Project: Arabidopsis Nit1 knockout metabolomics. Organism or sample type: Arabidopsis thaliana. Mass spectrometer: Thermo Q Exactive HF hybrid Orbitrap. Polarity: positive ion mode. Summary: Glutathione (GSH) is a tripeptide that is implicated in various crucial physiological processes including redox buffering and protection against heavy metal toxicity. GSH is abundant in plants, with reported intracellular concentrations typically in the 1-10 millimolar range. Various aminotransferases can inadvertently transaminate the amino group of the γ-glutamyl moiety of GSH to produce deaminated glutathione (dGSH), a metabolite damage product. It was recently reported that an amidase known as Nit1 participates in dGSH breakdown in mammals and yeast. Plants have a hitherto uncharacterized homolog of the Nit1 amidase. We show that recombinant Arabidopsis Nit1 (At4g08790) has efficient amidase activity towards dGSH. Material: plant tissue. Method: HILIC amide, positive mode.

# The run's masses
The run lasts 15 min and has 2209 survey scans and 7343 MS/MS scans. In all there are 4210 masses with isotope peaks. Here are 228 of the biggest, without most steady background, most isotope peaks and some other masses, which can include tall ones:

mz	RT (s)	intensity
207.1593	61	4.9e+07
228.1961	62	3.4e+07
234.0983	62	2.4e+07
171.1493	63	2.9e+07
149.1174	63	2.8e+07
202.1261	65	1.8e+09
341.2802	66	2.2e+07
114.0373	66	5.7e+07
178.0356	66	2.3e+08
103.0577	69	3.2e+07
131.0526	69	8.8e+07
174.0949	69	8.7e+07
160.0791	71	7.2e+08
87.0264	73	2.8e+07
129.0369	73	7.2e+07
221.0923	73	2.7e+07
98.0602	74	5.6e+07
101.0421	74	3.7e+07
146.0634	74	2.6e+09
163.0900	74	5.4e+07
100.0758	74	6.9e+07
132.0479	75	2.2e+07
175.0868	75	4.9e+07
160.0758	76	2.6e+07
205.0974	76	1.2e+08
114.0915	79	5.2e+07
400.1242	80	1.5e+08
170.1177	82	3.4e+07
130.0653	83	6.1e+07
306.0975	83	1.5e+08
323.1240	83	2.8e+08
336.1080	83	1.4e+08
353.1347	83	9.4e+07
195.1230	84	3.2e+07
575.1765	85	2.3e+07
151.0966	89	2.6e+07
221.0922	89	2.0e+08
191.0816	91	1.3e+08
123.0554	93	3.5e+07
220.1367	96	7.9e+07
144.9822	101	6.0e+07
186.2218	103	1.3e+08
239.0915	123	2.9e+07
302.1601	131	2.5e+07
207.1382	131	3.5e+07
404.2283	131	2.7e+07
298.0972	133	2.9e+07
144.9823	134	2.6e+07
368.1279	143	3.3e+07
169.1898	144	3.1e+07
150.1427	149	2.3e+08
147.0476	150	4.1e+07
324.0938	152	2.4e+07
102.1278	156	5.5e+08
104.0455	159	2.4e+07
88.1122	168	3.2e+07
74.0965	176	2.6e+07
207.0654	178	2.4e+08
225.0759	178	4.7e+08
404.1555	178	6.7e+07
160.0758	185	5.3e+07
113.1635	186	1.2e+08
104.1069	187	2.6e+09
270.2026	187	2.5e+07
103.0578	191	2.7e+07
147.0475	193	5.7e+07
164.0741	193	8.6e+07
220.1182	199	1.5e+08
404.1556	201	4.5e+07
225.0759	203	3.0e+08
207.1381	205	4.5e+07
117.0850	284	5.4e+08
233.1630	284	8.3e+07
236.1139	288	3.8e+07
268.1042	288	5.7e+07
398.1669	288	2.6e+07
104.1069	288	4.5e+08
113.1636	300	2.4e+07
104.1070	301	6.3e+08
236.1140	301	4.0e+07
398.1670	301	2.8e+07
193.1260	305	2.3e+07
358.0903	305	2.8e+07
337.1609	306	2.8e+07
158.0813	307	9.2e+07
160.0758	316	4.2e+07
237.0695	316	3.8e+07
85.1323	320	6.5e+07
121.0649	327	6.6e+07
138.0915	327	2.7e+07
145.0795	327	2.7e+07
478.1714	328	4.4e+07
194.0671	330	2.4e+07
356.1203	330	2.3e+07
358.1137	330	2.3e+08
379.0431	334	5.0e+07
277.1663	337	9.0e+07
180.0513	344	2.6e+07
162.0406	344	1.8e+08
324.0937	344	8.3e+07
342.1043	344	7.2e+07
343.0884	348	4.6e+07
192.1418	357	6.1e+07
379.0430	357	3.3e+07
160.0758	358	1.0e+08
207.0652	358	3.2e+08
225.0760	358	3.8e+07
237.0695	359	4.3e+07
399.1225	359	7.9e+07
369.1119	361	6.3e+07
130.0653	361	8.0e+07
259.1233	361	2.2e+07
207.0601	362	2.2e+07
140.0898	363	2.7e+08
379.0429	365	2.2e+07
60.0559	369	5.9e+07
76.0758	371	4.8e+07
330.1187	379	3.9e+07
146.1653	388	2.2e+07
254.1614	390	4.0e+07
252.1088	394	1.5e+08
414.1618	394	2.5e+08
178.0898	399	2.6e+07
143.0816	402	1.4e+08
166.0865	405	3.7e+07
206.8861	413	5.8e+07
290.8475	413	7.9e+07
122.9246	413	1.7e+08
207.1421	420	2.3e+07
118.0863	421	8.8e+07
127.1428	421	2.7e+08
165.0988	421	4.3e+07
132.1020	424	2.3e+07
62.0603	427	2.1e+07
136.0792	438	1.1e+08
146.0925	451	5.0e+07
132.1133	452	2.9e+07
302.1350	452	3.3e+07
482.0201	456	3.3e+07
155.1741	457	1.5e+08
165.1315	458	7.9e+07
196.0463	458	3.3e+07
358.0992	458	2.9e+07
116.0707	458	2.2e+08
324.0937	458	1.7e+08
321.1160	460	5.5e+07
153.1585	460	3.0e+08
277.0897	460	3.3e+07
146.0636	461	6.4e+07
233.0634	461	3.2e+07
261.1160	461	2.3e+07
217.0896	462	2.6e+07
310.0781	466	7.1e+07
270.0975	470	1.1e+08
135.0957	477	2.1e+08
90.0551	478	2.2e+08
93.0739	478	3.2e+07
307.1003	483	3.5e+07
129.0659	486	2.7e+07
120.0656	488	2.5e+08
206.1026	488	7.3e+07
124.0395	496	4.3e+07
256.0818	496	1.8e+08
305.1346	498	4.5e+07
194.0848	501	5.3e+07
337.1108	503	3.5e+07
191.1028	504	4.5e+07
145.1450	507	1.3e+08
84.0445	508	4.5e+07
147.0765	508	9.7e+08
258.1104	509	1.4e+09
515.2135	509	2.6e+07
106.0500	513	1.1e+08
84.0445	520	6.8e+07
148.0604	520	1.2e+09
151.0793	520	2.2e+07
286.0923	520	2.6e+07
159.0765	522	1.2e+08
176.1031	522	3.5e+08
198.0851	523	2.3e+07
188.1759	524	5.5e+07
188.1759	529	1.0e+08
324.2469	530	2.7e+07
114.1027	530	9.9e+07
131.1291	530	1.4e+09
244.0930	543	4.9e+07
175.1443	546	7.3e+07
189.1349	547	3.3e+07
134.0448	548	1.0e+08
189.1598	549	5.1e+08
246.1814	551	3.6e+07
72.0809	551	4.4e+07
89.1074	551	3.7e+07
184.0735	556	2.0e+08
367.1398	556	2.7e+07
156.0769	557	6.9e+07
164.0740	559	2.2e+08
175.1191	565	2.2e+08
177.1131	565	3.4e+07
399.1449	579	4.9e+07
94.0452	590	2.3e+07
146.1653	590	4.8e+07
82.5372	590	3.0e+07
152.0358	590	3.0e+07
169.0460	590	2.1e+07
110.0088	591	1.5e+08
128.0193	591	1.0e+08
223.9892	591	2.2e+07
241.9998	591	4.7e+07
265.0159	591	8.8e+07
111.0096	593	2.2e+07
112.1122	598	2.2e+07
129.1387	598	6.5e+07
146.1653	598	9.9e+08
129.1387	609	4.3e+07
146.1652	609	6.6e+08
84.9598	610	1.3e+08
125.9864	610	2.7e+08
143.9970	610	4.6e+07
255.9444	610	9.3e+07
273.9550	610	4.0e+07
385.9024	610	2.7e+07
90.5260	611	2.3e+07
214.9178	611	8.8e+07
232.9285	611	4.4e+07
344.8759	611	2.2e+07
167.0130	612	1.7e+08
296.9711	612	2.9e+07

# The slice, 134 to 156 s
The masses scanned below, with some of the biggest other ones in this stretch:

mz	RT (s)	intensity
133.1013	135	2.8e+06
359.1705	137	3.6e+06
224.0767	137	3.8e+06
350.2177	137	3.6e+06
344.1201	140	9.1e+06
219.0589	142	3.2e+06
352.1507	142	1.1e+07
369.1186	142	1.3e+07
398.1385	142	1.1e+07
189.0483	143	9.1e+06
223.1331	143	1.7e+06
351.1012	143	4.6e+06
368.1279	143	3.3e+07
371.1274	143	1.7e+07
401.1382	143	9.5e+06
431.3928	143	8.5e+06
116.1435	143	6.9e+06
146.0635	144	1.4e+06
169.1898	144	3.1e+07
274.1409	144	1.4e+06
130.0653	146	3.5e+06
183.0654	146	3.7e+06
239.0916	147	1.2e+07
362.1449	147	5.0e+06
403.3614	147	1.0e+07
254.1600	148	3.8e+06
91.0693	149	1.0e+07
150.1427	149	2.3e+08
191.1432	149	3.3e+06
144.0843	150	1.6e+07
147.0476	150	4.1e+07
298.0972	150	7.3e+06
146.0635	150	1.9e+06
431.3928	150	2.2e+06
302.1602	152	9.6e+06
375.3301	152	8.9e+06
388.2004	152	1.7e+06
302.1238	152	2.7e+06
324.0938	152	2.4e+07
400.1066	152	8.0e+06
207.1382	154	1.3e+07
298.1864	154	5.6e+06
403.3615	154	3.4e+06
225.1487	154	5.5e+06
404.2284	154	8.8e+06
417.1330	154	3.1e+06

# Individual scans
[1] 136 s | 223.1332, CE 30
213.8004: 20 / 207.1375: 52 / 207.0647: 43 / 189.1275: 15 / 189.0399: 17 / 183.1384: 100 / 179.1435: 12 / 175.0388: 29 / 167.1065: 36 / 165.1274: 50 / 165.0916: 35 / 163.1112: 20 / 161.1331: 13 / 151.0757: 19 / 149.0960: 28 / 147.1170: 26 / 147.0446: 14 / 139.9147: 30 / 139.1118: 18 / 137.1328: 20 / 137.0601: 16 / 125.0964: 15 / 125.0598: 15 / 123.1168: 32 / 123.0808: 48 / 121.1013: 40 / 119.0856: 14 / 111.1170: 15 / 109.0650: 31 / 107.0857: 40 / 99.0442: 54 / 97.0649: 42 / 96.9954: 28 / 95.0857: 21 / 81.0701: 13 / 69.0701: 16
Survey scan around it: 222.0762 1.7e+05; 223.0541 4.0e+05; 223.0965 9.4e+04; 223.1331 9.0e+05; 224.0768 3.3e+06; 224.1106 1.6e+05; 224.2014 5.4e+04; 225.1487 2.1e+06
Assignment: Peaks explained: 165.1274 C11H17O+, 99.0442 C5H7O2+. Composition C13H19O3+; not identified further.

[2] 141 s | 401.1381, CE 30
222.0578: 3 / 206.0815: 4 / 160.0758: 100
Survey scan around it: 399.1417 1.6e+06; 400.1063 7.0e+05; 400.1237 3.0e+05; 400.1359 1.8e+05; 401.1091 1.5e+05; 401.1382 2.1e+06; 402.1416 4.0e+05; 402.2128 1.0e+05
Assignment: Likely formula C17H21NO7S ([M+NH4]+, ion C17H25N2O7S+).

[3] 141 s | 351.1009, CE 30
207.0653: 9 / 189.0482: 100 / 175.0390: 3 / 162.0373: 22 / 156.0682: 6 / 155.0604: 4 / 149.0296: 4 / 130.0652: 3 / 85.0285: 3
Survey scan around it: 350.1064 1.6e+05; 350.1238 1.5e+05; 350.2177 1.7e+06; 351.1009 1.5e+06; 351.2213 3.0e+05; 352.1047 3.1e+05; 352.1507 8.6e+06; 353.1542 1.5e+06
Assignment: Neutral losses: C6H10O5 to 189.0482. Likely formula C16H18N2O5S ([M+H]+, ion C16H19N2O5S+).

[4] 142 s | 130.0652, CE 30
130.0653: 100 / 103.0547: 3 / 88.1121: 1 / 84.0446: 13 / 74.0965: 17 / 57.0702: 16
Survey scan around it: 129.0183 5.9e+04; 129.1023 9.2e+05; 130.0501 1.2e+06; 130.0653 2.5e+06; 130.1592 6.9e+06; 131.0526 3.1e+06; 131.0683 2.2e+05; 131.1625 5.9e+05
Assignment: Best ion formula, uncertain: C9H8N+. The spectrum may be mixed.

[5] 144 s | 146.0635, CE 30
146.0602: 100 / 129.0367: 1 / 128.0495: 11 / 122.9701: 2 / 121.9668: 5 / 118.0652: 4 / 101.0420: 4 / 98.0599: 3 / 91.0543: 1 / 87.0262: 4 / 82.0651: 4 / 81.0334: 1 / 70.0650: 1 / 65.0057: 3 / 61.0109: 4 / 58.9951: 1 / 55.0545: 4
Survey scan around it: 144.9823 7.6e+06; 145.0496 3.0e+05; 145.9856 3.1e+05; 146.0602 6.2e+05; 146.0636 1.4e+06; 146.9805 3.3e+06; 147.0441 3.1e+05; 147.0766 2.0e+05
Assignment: Neutral losses: CH3NO to 101.0420, CH4S to 98.0599. Fragments with one fitting formula: 98.0599 C5H8NO+, 82.0651 C5H8N+, 70.0650 C4H8N+, 55.0545 C4H7+. Formula: undetermined. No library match.

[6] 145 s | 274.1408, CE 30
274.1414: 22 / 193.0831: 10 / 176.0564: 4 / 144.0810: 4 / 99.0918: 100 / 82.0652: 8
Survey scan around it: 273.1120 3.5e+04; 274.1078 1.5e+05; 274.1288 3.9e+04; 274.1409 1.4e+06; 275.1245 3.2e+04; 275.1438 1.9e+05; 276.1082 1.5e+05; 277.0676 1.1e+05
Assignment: Ranked ion formulas (unconfirmed): C12H24N3S2+ 0.87. Top candidate: [M+H]+ of C12H23N3S2. Assuming C12H24N3S2+: assigned ions: 193.0831 C7H17N2S2+, 176.0564 C7H14NS2+, 99.0918 C5H11N2+, 82.0652 C5H8N+. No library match.

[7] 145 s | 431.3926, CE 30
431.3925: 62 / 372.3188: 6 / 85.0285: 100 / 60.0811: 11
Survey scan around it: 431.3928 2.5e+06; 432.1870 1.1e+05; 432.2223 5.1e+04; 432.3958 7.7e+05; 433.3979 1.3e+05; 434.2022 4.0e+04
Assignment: Fragments with one fitting formula: 85.0285 C4H5O2+, 60.0811 C3H10N+. Often a marker: 85.0285 (the acylcarnitine marker); isomers are possible. Formula: undetermined. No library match.

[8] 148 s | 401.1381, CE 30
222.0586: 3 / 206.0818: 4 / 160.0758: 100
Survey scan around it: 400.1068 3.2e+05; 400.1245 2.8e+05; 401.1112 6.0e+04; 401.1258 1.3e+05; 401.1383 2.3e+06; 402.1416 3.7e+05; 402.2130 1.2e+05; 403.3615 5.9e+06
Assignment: Fragment formulas: 206.0818 C11H12NO3+, 160.0758 C10H10NO+. Likely formula C17H21NO7S ([M+NH4]+, ion C17H25N2O7S+).

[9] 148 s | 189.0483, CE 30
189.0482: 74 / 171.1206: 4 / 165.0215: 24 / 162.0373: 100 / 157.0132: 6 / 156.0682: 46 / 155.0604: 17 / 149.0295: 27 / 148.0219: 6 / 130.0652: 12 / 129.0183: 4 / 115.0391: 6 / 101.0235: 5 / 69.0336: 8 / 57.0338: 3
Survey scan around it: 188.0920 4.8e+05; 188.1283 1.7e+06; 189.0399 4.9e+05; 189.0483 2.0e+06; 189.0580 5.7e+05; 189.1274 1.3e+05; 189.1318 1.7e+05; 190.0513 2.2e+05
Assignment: Elutes with scan 3, whose fragments include this mass, so it may be a piece formed before the scan. From this scan alone: Neutral losses: HCN to 162.0373, H2S to 155.0604. Likely formula C10H8N2S ([M+H]+, ion C10H9N2S+).

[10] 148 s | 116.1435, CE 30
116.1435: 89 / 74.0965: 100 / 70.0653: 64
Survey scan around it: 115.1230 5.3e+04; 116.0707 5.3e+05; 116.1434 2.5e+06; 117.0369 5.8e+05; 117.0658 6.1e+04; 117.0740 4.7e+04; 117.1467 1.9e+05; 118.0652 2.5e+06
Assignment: Neutral losses: C3H6 to 74.0965. Likely formula C7H17N ([M+H]+, ion C7H18N+). Likely class: Organonitrogen compounds.
Ranked candidates for C7H17N [M+H]+: Butylisopropylamine, CCCCNC(C)C: 10%; none of these: 90%

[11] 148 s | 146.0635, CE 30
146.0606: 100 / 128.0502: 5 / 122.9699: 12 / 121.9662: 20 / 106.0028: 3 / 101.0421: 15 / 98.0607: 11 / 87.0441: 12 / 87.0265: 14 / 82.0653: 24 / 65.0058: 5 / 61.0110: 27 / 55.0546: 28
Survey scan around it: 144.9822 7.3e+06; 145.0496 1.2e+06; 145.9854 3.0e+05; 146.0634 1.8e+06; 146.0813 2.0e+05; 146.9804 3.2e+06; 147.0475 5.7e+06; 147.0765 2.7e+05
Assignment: Neutral losses: CH3NO to 101.0421, CH4S to 98.0607. Ranked ion formulas (unconfirmed): C6H12NOS+ 0.88. Assuming C6H12NOS+: peaks explained: 82.0653 C5H8N+, 61.0110 C2H5S+, 55.0546 C4H7+. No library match.

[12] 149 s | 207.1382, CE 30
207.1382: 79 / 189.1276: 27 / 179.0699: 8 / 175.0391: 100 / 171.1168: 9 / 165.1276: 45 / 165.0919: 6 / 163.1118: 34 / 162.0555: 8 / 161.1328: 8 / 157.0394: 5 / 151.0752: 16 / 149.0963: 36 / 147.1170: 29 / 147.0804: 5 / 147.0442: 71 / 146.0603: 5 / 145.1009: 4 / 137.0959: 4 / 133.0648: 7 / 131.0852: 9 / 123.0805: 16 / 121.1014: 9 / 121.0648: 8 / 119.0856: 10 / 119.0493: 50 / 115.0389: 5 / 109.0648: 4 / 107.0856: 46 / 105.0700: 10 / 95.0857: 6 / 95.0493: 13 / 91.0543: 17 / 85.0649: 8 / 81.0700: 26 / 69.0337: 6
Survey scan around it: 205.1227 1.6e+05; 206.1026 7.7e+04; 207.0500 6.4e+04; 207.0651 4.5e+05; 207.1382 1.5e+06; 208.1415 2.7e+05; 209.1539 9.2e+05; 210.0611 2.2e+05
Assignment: Neutral losses: H2O to 189.1276, C2H2O to 165.1276, C4H8 to 151.0752, C2H4O2 to 147.1170. Composition C13H19O2+; not identified further.
Ranked candidates for C13H18O2 [M+H]+: 3,5,5-trimethyl-4-[(E)-3-oxobut-1-enyl]cyclohex-2-en-1-one, CC(=O)C=CC1C(C)=CC(=O)CC1(C)C: 8%; 4-Oxo-b-ionone, CC(=O)C=CC1=C(C)C(=O)CCC1(C)C: 3%; none of these: 89%

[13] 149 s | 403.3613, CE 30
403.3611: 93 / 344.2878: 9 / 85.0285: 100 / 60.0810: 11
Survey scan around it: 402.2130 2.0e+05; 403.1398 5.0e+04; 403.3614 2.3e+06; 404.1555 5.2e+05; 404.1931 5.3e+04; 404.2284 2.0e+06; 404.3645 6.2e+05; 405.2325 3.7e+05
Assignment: Fragments with one fitting formula: 85.0285 C4H5O2+, 60.0810 C3H10N+. Often a marker: 85.0285 (the acylcarnitine marker); isomers are possible. Formula: undetermined. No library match.

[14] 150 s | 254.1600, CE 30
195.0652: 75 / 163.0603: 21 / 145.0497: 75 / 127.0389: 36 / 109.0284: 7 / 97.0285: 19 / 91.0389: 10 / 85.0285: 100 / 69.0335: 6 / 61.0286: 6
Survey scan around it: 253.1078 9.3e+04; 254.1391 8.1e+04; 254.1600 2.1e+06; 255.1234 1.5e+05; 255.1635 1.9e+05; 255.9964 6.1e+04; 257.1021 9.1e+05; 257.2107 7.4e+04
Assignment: Likely formula C10H20O6 ([M+NH4]+, ion C10H24NO6+). Some main peaks are unassigned, so the spectrum may be mixed.

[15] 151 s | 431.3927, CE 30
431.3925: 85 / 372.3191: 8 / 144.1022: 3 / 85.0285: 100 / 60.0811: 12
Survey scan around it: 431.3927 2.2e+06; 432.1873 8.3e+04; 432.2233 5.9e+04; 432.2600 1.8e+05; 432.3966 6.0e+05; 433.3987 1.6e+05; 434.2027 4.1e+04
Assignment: Fragments with one fitting formula: 85.0285 C4H5O2+, 60.0811 C3H10N+. Often a marker: 85.0285 (the acylcarnitine marker); isomers are possible. Formula: undetermined. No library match.

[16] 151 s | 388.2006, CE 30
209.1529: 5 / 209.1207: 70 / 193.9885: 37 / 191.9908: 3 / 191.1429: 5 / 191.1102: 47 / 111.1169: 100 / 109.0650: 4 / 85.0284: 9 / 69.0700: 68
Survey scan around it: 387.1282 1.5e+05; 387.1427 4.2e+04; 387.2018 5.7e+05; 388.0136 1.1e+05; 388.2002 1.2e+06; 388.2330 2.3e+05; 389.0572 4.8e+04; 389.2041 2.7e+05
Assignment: Peaks explained: 209.1207 C9H21O3S+, 111.1169 C8H15+. Likely formula C15H30O8S ([M+NH4]+, ion C15H34NO8S+).

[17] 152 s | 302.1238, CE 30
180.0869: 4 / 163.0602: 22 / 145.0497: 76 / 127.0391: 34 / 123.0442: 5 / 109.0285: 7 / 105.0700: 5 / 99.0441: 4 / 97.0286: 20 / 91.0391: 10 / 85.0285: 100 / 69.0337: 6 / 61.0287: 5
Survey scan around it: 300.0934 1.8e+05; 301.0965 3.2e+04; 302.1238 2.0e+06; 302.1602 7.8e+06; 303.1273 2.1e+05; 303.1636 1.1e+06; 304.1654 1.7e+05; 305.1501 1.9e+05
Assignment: [M+NH4]+ of C13H16O7; probably Benzoyl-beta-D-glucoside, O=C(OC1OC(CO)C(O)C(O)C1O)c1ccccc1 or a near isomer. Likely class: Organooxygen compounds. The spectrum may be mixed.

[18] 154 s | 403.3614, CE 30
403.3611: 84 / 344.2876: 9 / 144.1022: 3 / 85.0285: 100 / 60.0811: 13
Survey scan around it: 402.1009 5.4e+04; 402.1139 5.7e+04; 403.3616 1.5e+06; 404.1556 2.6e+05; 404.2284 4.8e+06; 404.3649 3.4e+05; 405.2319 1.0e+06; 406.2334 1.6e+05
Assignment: Fragments with one fitting formula: 85.0285 C4H5O2+, 60.0811 C3H10N+. Often a marker: 85.0285 (the acylcarnitine marker); isomers are possible. Formula: undetermined. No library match.

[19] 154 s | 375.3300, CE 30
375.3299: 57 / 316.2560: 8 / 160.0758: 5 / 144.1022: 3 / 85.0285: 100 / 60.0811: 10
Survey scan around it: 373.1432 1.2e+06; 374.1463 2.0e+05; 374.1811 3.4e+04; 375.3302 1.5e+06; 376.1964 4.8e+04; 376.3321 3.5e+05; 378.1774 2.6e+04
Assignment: Fragments with one fitting formula: 85.0285 C4H5O2+, 60.0811 C3H10N+. Often a marker: 85.0285 (the acylcarnitine marker); isomers are possible. Formula: undetermined. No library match.

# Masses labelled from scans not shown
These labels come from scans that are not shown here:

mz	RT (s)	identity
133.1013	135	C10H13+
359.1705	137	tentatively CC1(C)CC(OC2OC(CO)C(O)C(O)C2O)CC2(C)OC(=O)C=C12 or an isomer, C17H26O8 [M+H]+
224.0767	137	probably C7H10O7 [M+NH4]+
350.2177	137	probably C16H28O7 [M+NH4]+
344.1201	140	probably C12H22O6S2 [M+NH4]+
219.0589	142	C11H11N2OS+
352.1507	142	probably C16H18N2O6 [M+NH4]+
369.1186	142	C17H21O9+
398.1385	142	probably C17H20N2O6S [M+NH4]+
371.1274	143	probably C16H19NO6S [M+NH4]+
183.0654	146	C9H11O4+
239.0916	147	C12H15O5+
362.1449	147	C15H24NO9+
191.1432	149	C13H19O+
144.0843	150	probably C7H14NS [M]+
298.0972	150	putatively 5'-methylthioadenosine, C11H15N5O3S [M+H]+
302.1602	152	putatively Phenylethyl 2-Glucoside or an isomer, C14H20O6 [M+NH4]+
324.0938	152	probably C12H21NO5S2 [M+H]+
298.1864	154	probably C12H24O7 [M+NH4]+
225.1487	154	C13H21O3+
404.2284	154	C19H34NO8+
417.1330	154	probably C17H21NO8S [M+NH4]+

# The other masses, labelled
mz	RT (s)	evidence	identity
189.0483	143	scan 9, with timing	C10H9N2S+, probably an in-source fragment of the molecule that gives 351.1012 (C16H18N2O5S)
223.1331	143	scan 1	C13H19O3+
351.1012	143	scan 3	probably C16H18N2O5S [M+H]+
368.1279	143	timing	probably [M+NH4]+ of the molecule that gives 351.1012 (C16H18N2O5S)
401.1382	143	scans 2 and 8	probably C17H21NO7S [M+NH4]+
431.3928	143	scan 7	unknown
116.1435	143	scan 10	probably C7H17N [M+H]+
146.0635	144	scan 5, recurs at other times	unknown (perhaps background, or a peak's tail)
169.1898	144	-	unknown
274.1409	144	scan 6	unknown
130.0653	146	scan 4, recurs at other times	tentatively C9H8N+ (the spectrum may be mixed) (perhaps background, or a peak's tail)
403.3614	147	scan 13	unknown
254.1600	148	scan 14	probably C10H20O6 [M+NH4]+ (the spectrum may be mixed)
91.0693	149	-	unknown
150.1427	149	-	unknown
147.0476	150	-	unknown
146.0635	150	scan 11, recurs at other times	unknown (perhaps background, or a peak's tail)
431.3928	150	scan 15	unknown
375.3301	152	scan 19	unknown
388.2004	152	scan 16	probably C15H30O8S [M+NH4]+
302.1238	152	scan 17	likely Benzoyl-beta-D-glucoside or an isomer, C13H16O7 [M+NH4]+ (the spectrum may be mixed)
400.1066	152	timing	probably [M+H]+ of the molecule that gives 417.1330 (C17H21NO8S)
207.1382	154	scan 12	C13H19O2+
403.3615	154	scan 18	unknown

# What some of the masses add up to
- At 143 s, 3 masses probably come from one molecule, C16H18N2O5S: 351.1012 [M+H]+, 368.1279 [M+NH4]+ and 189.0483 fragment.
- At 154 s, 2 masses probably come from one molecule, C17H21NO8S: 417.1330 [M+NH4]+ and 400.1066 [M+H]+.